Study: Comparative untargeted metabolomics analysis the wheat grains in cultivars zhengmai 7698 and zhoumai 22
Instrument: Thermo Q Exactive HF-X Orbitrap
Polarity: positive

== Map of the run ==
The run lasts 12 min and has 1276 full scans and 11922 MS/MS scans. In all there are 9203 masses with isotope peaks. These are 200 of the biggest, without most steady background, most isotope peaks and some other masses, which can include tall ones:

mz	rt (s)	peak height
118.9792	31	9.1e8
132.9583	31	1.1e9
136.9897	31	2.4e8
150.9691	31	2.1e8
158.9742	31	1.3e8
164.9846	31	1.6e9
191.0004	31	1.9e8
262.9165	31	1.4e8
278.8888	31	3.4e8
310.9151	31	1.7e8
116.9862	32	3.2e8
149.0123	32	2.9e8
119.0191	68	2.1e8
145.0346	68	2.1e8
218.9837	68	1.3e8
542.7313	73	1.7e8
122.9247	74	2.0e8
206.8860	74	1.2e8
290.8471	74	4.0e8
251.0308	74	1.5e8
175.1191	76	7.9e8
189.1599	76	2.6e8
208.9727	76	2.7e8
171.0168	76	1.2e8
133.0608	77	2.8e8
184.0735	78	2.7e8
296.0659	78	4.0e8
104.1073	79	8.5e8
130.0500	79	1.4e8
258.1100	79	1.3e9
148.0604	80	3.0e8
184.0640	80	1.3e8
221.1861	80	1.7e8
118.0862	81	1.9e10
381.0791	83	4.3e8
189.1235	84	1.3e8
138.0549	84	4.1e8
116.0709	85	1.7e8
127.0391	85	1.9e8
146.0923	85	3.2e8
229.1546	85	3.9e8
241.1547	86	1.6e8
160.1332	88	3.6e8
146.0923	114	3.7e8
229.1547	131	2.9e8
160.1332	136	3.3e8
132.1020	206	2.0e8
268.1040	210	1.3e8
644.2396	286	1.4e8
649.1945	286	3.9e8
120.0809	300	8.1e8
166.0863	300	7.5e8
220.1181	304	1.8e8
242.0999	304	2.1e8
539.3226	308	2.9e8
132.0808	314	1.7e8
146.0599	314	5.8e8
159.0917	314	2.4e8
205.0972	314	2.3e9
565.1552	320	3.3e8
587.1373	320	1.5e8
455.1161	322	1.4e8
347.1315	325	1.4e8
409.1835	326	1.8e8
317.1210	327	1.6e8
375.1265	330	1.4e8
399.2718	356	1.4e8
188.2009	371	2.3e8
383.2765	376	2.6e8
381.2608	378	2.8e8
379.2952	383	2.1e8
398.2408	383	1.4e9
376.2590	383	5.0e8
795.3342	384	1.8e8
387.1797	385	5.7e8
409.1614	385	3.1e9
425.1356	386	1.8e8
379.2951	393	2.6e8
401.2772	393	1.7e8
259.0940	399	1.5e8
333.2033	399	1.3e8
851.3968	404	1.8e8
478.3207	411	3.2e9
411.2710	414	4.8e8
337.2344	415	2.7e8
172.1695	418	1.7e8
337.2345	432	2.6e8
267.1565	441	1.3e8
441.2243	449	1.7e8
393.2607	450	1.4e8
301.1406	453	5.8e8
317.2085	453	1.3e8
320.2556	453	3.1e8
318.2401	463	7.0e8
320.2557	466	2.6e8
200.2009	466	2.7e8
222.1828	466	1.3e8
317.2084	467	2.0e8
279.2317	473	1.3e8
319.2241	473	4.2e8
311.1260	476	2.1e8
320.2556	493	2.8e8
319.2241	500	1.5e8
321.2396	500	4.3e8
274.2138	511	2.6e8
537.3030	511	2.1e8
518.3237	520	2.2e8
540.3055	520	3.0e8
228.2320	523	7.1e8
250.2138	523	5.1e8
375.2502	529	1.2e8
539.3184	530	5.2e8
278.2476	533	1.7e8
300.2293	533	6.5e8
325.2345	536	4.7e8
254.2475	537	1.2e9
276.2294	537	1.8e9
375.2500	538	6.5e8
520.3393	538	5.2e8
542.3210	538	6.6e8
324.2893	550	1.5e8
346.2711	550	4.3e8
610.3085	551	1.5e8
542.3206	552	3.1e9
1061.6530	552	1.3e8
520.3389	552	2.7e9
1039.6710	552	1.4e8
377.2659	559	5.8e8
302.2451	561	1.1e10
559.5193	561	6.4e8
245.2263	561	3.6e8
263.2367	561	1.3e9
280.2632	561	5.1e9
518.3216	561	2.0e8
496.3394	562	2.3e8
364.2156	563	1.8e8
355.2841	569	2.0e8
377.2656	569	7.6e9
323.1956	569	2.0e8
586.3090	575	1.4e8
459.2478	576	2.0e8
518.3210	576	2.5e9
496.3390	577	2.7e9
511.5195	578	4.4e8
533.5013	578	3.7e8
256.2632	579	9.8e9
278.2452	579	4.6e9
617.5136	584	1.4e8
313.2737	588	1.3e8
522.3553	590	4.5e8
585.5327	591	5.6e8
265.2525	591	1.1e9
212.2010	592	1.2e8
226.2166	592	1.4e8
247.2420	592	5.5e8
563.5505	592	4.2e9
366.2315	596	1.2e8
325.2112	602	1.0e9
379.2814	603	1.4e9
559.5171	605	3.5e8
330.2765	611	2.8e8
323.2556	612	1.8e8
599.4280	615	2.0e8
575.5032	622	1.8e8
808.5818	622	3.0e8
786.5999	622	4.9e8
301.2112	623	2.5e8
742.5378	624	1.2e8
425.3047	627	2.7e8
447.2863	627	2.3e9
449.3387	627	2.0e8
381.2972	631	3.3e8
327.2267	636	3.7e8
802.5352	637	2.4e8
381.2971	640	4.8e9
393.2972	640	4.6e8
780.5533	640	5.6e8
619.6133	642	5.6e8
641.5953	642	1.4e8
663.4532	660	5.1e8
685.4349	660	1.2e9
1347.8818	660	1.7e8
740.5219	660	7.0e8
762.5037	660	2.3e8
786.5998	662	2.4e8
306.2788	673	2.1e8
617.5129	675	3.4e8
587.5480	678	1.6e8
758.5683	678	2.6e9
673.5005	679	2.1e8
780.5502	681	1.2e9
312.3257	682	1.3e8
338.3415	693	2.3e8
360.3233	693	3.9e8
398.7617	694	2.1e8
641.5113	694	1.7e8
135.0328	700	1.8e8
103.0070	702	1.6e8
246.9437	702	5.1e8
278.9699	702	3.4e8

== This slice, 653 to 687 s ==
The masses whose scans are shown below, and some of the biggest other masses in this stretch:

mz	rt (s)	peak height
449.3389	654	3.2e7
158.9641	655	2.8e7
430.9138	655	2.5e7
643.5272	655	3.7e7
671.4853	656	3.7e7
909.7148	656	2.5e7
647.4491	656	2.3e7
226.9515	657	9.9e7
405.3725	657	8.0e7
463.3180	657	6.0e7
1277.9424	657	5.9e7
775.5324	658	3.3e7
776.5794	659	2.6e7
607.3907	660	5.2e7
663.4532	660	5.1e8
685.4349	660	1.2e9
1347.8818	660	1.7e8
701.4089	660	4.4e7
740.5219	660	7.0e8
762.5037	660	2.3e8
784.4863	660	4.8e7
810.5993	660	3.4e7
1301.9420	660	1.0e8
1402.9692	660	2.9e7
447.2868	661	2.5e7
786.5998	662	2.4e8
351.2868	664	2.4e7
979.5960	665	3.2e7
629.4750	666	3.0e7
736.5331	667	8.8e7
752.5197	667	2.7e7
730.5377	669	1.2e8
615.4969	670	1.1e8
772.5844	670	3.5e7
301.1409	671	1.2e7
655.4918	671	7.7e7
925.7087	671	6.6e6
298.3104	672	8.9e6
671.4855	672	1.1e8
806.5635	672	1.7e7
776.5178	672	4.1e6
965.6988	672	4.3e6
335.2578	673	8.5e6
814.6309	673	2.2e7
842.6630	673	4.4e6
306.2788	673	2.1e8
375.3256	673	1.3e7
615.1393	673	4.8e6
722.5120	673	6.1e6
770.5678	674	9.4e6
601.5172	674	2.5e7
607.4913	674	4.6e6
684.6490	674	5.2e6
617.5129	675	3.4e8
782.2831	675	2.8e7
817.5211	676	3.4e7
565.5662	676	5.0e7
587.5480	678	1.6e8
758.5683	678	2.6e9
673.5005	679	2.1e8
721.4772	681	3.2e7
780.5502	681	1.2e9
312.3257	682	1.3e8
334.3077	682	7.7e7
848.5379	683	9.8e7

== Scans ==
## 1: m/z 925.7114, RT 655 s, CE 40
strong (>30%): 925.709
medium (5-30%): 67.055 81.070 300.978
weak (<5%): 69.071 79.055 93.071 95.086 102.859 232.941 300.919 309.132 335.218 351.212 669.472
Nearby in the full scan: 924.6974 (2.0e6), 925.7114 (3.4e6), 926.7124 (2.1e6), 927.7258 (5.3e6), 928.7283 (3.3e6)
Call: Fragments with one fitting formula: 95.086 C7H11+, 93.071 C7H9+, 81.070 C6H9+, 79.055 C6H7+, 69.071 C5H9+, 67.055 C5H7+.

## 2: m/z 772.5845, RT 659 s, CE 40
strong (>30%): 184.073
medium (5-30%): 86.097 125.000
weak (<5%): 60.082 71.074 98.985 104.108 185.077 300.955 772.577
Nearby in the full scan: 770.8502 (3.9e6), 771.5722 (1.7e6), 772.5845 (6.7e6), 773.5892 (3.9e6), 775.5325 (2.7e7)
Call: The ion is C43H83NO8P+. (p = 0.99). Class: Glycerophospholipids.
Peaks:
86.097 = C5H12N+
125.000 = C2H6O4P+
184.073 = C5H15NO4P+

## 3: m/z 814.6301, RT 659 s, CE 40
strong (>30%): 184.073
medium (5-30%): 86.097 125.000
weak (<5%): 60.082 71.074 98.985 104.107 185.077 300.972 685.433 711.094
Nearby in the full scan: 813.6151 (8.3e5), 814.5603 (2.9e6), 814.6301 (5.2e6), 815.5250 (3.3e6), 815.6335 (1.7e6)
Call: Level 3: PC 38:2 | C46H88NO8P | [M+H]+.
Peaks:
86.097 = C5H12N+
125.000 = C2H6O4P+
184.073 = C5H15NO4P+

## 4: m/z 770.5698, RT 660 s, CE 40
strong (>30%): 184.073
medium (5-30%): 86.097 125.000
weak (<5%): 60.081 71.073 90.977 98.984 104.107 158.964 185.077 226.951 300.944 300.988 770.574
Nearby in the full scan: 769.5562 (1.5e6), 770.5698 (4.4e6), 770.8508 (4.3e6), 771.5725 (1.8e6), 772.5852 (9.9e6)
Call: The ion is C43H81NO8P+. (p = 1.00). Class: Glycerophospholipids.
Peaks:
86.097 = C5H12N+
125.000 = C2H6O4P+
184.073 = C5H15NO4P+
770.574 = C43H81NO8P+ (precursor)

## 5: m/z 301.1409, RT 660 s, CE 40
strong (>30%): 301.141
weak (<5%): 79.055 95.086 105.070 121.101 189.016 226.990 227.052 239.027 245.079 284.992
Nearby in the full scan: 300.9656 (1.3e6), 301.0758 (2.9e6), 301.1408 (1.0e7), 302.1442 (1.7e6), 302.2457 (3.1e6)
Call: The ion is C16H22NaO4+. (p = 0.99).
Peaks:
79.055 = C6H7+
95.086 = C7H11+
105.070 = C8H9+
121.101 = C9H13+
189.016 = C8H6NaO4+
245.079 = C12H14NaO4+
301.141 = C16H22NaO4+ (precursor)

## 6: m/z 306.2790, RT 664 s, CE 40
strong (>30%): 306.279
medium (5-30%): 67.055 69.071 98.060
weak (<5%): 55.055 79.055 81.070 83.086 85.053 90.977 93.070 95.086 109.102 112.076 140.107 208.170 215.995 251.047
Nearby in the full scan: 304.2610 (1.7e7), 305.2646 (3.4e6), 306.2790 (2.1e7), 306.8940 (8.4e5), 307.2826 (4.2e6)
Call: The ion is C20H36NO+. (p = 0.99).
Peaks:
55.055 = C4H7+
67.055 = C5H7+
69.071 = C5H9+
79.055 = C6H7+
81.070 = C6H9+
83.086 = C6H11+
93.070 = C7H9+
95.086 = C7H11+
98.060 = C5H8NO+
109.102 = C8H13+
112.076 = C6H10NO+
140.107 = C8H14NO+
208.170 = C13H22NO+
306.279 = C20H36NO+ (precursor)

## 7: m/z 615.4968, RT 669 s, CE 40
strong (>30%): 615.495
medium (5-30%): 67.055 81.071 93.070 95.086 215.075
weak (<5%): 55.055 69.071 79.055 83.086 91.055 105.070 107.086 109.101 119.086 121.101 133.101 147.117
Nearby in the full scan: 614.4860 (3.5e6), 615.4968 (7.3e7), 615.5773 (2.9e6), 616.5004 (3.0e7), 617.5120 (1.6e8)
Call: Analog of DG 36:6; mass difference +2.0157, +H2. So [M+H]+ of C39H66O5. Likely change: two more hydrogens (a reduced form). The scaffold is a hypothesis.
Peaks:
55.055 = C4H7+
67.055 = C5H7+
69.071 = C5H9+
79.055 = C6H7+
81.071 = C6H9+
83.086 = C6H11+
91.055 = C7H7+
93.070 = C7H9+
95.086 = C7H11+
105.070 = C8H9+
107.086 = C8H11+
109.101 = C8H13+
119.086 = C9H11+
121.101 = C9H13+
133.101 = C10H13+
147.117 = C11H15+
615.495 = C39H67O5+ (precursor)

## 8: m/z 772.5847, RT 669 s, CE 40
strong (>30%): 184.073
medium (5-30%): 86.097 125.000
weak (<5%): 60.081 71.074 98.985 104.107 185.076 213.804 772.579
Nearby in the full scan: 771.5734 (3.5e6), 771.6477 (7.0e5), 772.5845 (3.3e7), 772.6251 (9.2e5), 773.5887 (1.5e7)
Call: The ion is C43H83NO8P+. (p = 0.99). Class: Glycerophospholipids.
Peaks:
86.097 = C5H12N+
125.000 = C2H6O4P+
184.073 = C5H15NO4P+
772.579 = C43H83NO8P+ (precursor)

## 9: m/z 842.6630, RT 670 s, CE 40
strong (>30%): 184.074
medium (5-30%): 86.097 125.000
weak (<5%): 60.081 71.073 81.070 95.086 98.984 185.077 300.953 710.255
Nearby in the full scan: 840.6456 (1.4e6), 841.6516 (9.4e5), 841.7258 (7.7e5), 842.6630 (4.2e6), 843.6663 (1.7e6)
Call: Fragments are those of a phosphatidylcholine. Mass fits PC 40:2, C48H92NO8P, as [M+H]+.
Peaks:
86.097 = C5H12N+
125.000 = C2H6O4P+
184.074 = C5H15NO4P+

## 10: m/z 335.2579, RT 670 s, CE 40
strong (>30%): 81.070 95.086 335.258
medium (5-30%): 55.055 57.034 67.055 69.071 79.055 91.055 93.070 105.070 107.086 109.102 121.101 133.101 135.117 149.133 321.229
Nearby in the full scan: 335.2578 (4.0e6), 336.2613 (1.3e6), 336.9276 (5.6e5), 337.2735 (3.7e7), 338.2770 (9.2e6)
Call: The ion is C21H35O3+. May be an in-source fragment. (p = 1.00).
Peaks:
55.055 = C4H7+
57.034 = C3H5O+
67.055 = C5H7+
69.071 = C5H9+
79.055 = C6H7+
81.070 = C6H9+
91.055 = C7H7+
93.070 = C7H9+
95.086 = C7H11+
105.070 = C8H9+
107.086 = C8H11+
109.102 = C8H13+
121.101 = C9H13+
133.101 = C10H13+
135.117 = C10H15+
149.133 = C11H17+
335.258 = C21H35O3+ (precursor)

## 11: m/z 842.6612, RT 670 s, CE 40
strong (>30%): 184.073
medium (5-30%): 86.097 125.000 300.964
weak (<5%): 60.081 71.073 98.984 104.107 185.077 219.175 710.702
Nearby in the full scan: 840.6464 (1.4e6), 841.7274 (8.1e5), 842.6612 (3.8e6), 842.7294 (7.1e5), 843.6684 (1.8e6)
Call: Lipid: PC 40:2 (C48H92NO8P, [M+H]+).
Peaks:
60.081 = C3H10N+
86.097 = C5H12N+
125.000 = C2H6O4P+
184.073 = C5H15NO4P+

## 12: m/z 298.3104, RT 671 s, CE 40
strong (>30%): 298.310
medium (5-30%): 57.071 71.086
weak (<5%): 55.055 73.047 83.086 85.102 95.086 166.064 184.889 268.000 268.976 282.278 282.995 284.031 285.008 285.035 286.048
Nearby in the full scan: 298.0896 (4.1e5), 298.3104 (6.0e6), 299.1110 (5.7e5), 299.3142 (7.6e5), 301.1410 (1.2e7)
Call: The ion is C19H40NO+. (p = 1.00).
Peaks:
55.055 = C4H7+
57.071 = C4H9+
71.086 = C5H11+
83.086 = C6H11+
85.102 = C6H13+
95.086 = C7H11+
298.310 = C19H40NO+ (precursor)

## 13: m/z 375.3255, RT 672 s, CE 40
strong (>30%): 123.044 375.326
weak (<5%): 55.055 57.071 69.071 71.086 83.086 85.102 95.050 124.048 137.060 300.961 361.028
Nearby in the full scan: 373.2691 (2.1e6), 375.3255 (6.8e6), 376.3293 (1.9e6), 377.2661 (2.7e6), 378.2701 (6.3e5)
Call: The ion is C25H43O2+. (p = 0.99).
Ranked candidates for C25H42O2 [M+H]+:
2-nonadec-1-enylbenzene-1,3-diol, CCCCCCCCCCCCCCCCCC=Cc1c(O)cccc1O, p=0.13
2-nonadecylcyclohexa-2,5-diene-1,4-dione, CCCCCCCCCCCCCCCCCCCC1=CC(=O)C=CC1=O, p=0.03
none of these, p=0.84
Peaks:
57.071 = C4H9+
123.044 = C7H7O2+
375.326 = C25H43O2+ (precursor)

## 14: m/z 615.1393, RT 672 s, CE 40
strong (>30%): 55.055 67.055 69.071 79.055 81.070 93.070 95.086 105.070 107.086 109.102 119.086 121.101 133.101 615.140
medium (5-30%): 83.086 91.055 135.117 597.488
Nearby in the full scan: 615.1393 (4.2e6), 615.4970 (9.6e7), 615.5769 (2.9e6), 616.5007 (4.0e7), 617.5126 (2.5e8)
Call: Candidate ion formulas, none certain: C22H31O20+ 0.65. Top candidate: [M+H]+ of C22H30O20. If C22H31O20+: fragments: 135.117 C10H15+, 133.101 C10H13+, 121.101 C9H13+, 119.086 C9H11+, 109.102 C8H13+, 107.086 C8H11+, 105.070 C8H9+, 95.086 C7H11+, 93.070 C7H9+, 91.055 C7H7+, 83.086 C6H11+, 81.070 C6H9+, 79.055 C6H7+, 69.071 C5H9+, 67.055 C5H7+, 55.055 C4H7+. The spectrum may be mixed.

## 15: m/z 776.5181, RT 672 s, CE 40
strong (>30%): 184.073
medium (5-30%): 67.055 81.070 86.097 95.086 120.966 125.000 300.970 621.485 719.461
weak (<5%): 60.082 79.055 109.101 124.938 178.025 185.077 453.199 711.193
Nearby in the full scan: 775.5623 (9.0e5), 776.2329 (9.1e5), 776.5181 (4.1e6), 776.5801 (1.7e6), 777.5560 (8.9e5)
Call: Tentative composition C42H76NNaO8P+. (p = 0.86). Class: Glycerophospholipids. Another ion of the same compound would help confirm this.
Peaks:
60.082 = C3H10N+
67.055 = C5H7+
81.070 = C6H9+
86.097 = C5H12N+
95.086 = C7H11+

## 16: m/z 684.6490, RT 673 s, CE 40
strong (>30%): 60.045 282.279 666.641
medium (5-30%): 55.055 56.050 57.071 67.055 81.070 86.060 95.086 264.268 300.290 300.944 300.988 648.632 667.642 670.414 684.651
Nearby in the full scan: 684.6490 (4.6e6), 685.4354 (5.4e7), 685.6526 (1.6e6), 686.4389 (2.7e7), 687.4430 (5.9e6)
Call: Ion C42H86NO5+, likely [M+H]+ of C42H85NO5; structure open. (p = 0.96). Class: Sphingolipids.
Peaks:
55.055 = C4H7+
56.050 = C3H6N+
57.071 = C4H9+
60.045 = C2H6NO+
67.055 = C5H7+
81.070 = C6H9+
86.060 = C4H8NO+
95.086 = C7H11+
282.279 = C18H36NO+
300.290 = C18H38NO2+
648.632 = C42H82NO3+
666.641 = C42H84NO4+
684.651 = C42H86NO5+ (precursor)

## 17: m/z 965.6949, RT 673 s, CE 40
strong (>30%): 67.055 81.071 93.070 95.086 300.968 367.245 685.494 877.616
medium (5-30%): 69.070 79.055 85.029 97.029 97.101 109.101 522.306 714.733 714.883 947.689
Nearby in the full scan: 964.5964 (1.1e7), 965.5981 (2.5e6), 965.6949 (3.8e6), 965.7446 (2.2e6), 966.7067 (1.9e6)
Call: Fragments with one fitting formula: 109.101 C8H13+, 97.101 C7H13+, 97.029 C5H5O2+, 95.086 C7H11+, 93.070 C7H9+, 85.029 C4H5O2+, 81.071 C6H9+, 79.055 C6H7+, 69.070 C5H9+, 67.055 C5H7+. The spectrum may be mixed.

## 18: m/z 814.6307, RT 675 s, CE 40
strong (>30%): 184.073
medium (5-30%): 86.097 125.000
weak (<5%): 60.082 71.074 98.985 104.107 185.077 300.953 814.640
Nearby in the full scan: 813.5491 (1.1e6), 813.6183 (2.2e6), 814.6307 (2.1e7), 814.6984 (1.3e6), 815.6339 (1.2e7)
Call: PC 38:2, C46H88NO8P, [M+H]+; phosphatidylcholine by its class-specific fragments.
Peaks:
86.097 = C5H12N+
125.000 = C2H6O4P+
184.073 = C5H15NO4P+
814.640 = C46H89NO8P+ (precursor)

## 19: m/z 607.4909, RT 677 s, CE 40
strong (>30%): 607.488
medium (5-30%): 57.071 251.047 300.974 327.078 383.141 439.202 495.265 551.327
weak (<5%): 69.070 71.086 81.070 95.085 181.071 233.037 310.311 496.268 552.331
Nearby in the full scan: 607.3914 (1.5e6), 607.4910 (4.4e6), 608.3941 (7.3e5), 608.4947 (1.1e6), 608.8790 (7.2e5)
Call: Fragments with one fitting formula: 95.085 C7H11+, 81.070 C6H9+, 71.086 C5H11+, 69.070 C5H9+, 57.071 C4H9+.

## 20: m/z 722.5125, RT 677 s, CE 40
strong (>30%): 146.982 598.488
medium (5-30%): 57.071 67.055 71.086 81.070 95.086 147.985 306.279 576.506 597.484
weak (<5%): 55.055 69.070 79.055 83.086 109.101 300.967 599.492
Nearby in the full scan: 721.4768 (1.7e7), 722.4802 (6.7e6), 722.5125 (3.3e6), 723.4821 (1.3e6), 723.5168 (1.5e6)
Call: Tentative composition C41H73NO7P+. Another ion of the same compound would help confirm this. (p = 0.55) The spectrum may be mixed.
Peaks:
57.071 = C4H9+
67.055 = C5H7+
71.086 = C5H11+
81.070 = C6H9+
95.086 = C7H11+
306.279 = C20H36NO+

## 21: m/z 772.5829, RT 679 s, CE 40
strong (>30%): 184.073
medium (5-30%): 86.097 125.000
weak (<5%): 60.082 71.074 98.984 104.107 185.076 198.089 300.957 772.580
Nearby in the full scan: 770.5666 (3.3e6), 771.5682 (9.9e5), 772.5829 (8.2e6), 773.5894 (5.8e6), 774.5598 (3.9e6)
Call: The ion is C43H83NO8P+. (p = 0.99). Class: Glycerophospholipids.
Peaks:
86.097 = C5H12N+
125.000 = C2H6O4P+
184.073 = C5H15NO4P+
772.580 = C43H83NO8P+ (precursor)

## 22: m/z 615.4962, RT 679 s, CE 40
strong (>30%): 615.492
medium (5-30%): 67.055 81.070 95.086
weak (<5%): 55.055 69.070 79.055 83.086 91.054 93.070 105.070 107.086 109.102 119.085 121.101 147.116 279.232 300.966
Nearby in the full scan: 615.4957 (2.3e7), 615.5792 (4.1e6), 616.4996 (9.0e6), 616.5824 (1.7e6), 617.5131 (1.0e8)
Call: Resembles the [M+H]+ spectrum of DG 36:6 (m/z 613.4827); the precursor differs by +H2. That gives C39H66O5 ([M+H]+). Probably two more hydrogens (a reduced form); the site is not known. The formula is firmer than the structure.
Peaks:
55.055 = C4H7+
67.055 = C5H7+
69.070 = C5H9+
79.055 = C6H7+
81.070 = C6H9+
83.086 = C6H11+
91.054 = C7H7+
93.070 = C7H9+
95.086 = C7H11+
105.070 = C8H9+
107.086 = C8H11+
109.102 = C8H13+
119.085 = C9H11+
121.101 = C9H13+
147.116 = C11H15+

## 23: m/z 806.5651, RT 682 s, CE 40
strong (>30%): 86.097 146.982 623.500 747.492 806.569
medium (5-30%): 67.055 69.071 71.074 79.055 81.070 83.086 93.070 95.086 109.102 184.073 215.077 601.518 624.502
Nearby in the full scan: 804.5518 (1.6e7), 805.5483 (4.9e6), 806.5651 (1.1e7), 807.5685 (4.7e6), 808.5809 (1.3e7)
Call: Ion C44H82NNaO8P+, likely [M+Na]+ of C44H82NO8P; structure open. (p = 0.82). Class: Glycerophospholipids.
Peaks:
67.055 = C5H7+
69.071 = C5H9+
79.055 = C6H7+
81.070 = C6H9+
83.086 = C6H11+
86.097 = C5H12N+
93.070 = C7H9+
95.086 = C7H11+
109.102 = C8H13+
146.982 = C2H5NaO4P+
601.518 = C37H70NaO4+
806.569 = C44H82NNaO8P+ (precursor)

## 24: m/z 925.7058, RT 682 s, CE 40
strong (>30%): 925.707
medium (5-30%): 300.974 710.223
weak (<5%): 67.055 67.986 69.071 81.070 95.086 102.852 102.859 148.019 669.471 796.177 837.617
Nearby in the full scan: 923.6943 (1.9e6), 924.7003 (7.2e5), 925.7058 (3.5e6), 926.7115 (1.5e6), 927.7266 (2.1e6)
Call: Fragments with one fitting formula: 95.086 C7H11+, 81.070 C6H9+, 69.071 C5H9+, 67.055 C5H7+.

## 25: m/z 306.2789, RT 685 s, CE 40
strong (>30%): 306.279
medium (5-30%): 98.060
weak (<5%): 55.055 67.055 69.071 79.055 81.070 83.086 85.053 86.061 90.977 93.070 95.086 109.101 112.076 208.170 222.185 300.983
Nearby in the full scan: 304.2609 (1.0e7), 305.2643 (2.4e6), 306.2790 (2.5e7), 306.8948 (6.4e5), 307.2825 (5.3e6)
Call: The ion is C20H36NO+. May be an in-source fragment. (p = 0.99).
Peaks:
55.055 = C4H7+
67.055 = C5H7+
69.071 = C5H9+
79.055 = C6H7+
81.070 = C6H9+
83.086 = C6H11+
86.061 = C4H8NO+
93.070 = C7H9+
95.086 = C7H11+
98.060 = C5H8NO+
109.101 = C8H13+
112.076 = C6H10NO+
208.170 = C13H22NO+
222.185 = C14H24NO+
306.279 = C20H36NO+ (precursor)

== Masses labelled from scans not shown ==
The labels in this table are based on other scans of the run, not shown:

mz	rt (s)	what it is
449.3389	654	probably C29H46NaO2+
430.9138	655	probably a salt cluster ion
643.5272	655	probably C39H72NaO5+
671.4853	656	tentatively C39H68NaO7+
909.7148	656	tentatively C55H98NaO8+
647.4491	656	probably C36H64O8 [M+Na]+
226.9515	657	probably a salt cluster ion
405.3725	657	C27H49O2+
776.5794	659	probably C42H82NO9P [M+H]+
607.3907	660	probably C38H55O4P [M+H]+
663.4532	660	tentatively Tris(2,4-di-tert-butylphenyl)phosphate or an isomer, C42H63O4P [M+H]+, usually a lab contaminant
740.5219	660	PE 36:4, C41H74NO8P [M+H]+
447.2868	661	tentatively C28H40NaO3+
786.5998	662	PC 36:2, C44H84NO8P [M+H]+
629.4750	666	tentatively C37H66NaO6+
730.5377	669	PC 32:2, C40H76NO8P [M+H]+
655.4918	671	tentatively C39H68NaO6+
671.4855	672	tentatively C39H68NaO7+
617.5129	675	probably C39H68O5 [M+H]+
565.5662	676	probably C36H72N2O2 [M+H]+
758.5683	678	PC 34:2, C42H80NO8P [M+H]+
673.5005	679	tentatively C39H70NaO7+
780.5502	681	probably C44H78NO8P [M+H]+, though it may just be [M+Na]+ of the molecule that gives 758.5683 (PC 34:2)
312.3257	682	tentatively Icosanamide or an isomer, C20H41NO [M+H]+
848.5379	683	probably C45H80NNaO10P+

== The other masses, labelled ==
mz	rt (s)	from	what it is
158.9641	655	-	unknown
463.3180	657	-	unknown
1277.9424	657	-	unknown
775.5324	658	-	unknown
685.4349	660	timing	probably [M+Na]+ of the molecule that gives 663.4532 (tentatively Tris(2,4-di-tert-butylphenyl)phosphate or an isomer), usually a lab contaminant
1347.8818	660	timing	probably [2M+Na]+ of the molecule that gives 663.4532 (tentatively Tris(2,4-di-tert-butylphenyl)phosphate or an isomer), usually a lab contaminant
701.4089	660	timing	probably [M+K]+ of the molecule that gives 663.4532 (tentatively Tris(2,4-di-tert-butylphenyl)phosphate or an isomer), usually a lab contaminant
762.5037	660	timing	probably [M+Na]+ of the molecule that gives 740.5219 (PE 36:4)
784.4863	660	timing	probably [M+2Na-H]+ of the molecule that gives 740.5219 (PE 36:4)
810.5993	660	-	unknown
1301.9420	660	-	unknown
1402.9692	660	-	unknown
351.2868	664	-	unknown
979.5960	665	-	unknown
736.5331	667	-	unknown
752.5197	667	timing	probably [M+Na]+ of the molecule that gives 730.5377 (PC 32:2)
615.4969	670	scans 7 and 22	probably C39H66O5 [M+H]+
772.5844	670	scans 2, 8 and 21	C43H83NO8P+
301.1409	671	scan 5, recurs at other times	C16H22NaO4+ (perhaps background, or a peak's tail)
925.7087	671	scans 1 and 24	unknown
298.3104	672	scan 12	C19H40NO+
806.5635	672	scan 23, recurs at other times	probably C44H82NO8P [M+Na]+ (perhaps background, or a peak's tail)
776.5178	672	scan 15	tentatively C42H76NNaO8P+
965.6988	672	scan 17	unknown
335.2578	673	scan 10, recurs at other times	C21H35O3+ (perhaps background, or a peak's tail)
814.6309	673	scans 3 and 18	PC 38:2, C46H88NO8P [M+H]+
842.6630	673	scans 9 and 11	PC 40:2, C48H92NO8P [M+H]+
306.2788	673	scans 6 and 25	C20H36NO+
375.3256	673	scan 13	C25H43O2+
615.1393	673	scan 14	unknown
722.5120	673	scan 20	tentatively C41H73NO7P+ (the spectrum may be mixed)
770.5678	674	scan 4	C43H81NO8P+
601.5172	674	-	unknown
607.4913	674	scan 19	unknown
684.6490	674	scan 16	probably C42H85NO5 [M+H]+
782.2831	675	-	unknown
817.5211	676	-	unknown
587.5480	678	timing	probably [M+Na]+ of the molecule that gives 565.5662 (C36H72N2O2)
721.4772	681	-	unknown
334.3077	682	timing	probably [M+Na]+ of the molecule that gives 312.3257 (tentatively Icosanamide or an isomer)

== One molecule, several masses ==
- At 660 s, 4 masses probably come from one molecule, tentatively Tris(2,4-di-tert-butylphenyl)phosphate or an isomer (C42H63O4P), usually a lab contaminant: 663.4532 [M+H]+, 685.4349 [M+Na]+, 701.4089 [M+K]+ and 1347.8818 [2M+Na]+.
- At 660 s, 3 masses probably come from one molecule, PE 36:4 (C41H74NO8P): 740.5219 [M+H]+, 762.5037 [M+Na]+ and 784.4863 [M+2Na-H]+.
- At 669 s, 2 masses probably come from one molecule, PC 32:2 (C40H76NO8P): 730.5377 [M+H]+ and 752.5197 [M+Na]+.
- At 676 s, 2 masses probably come from one molecule, C36H72N2O2: 565.5662 [M+H]+ and 587.5480 [M+Na]+.
- At 682 s, 2 masses probably come from one molecule, tentatively Icosanamide or an isomer (C20H41NO): 312.3257 [M+H]+ and 334.3077 [M+Na]+.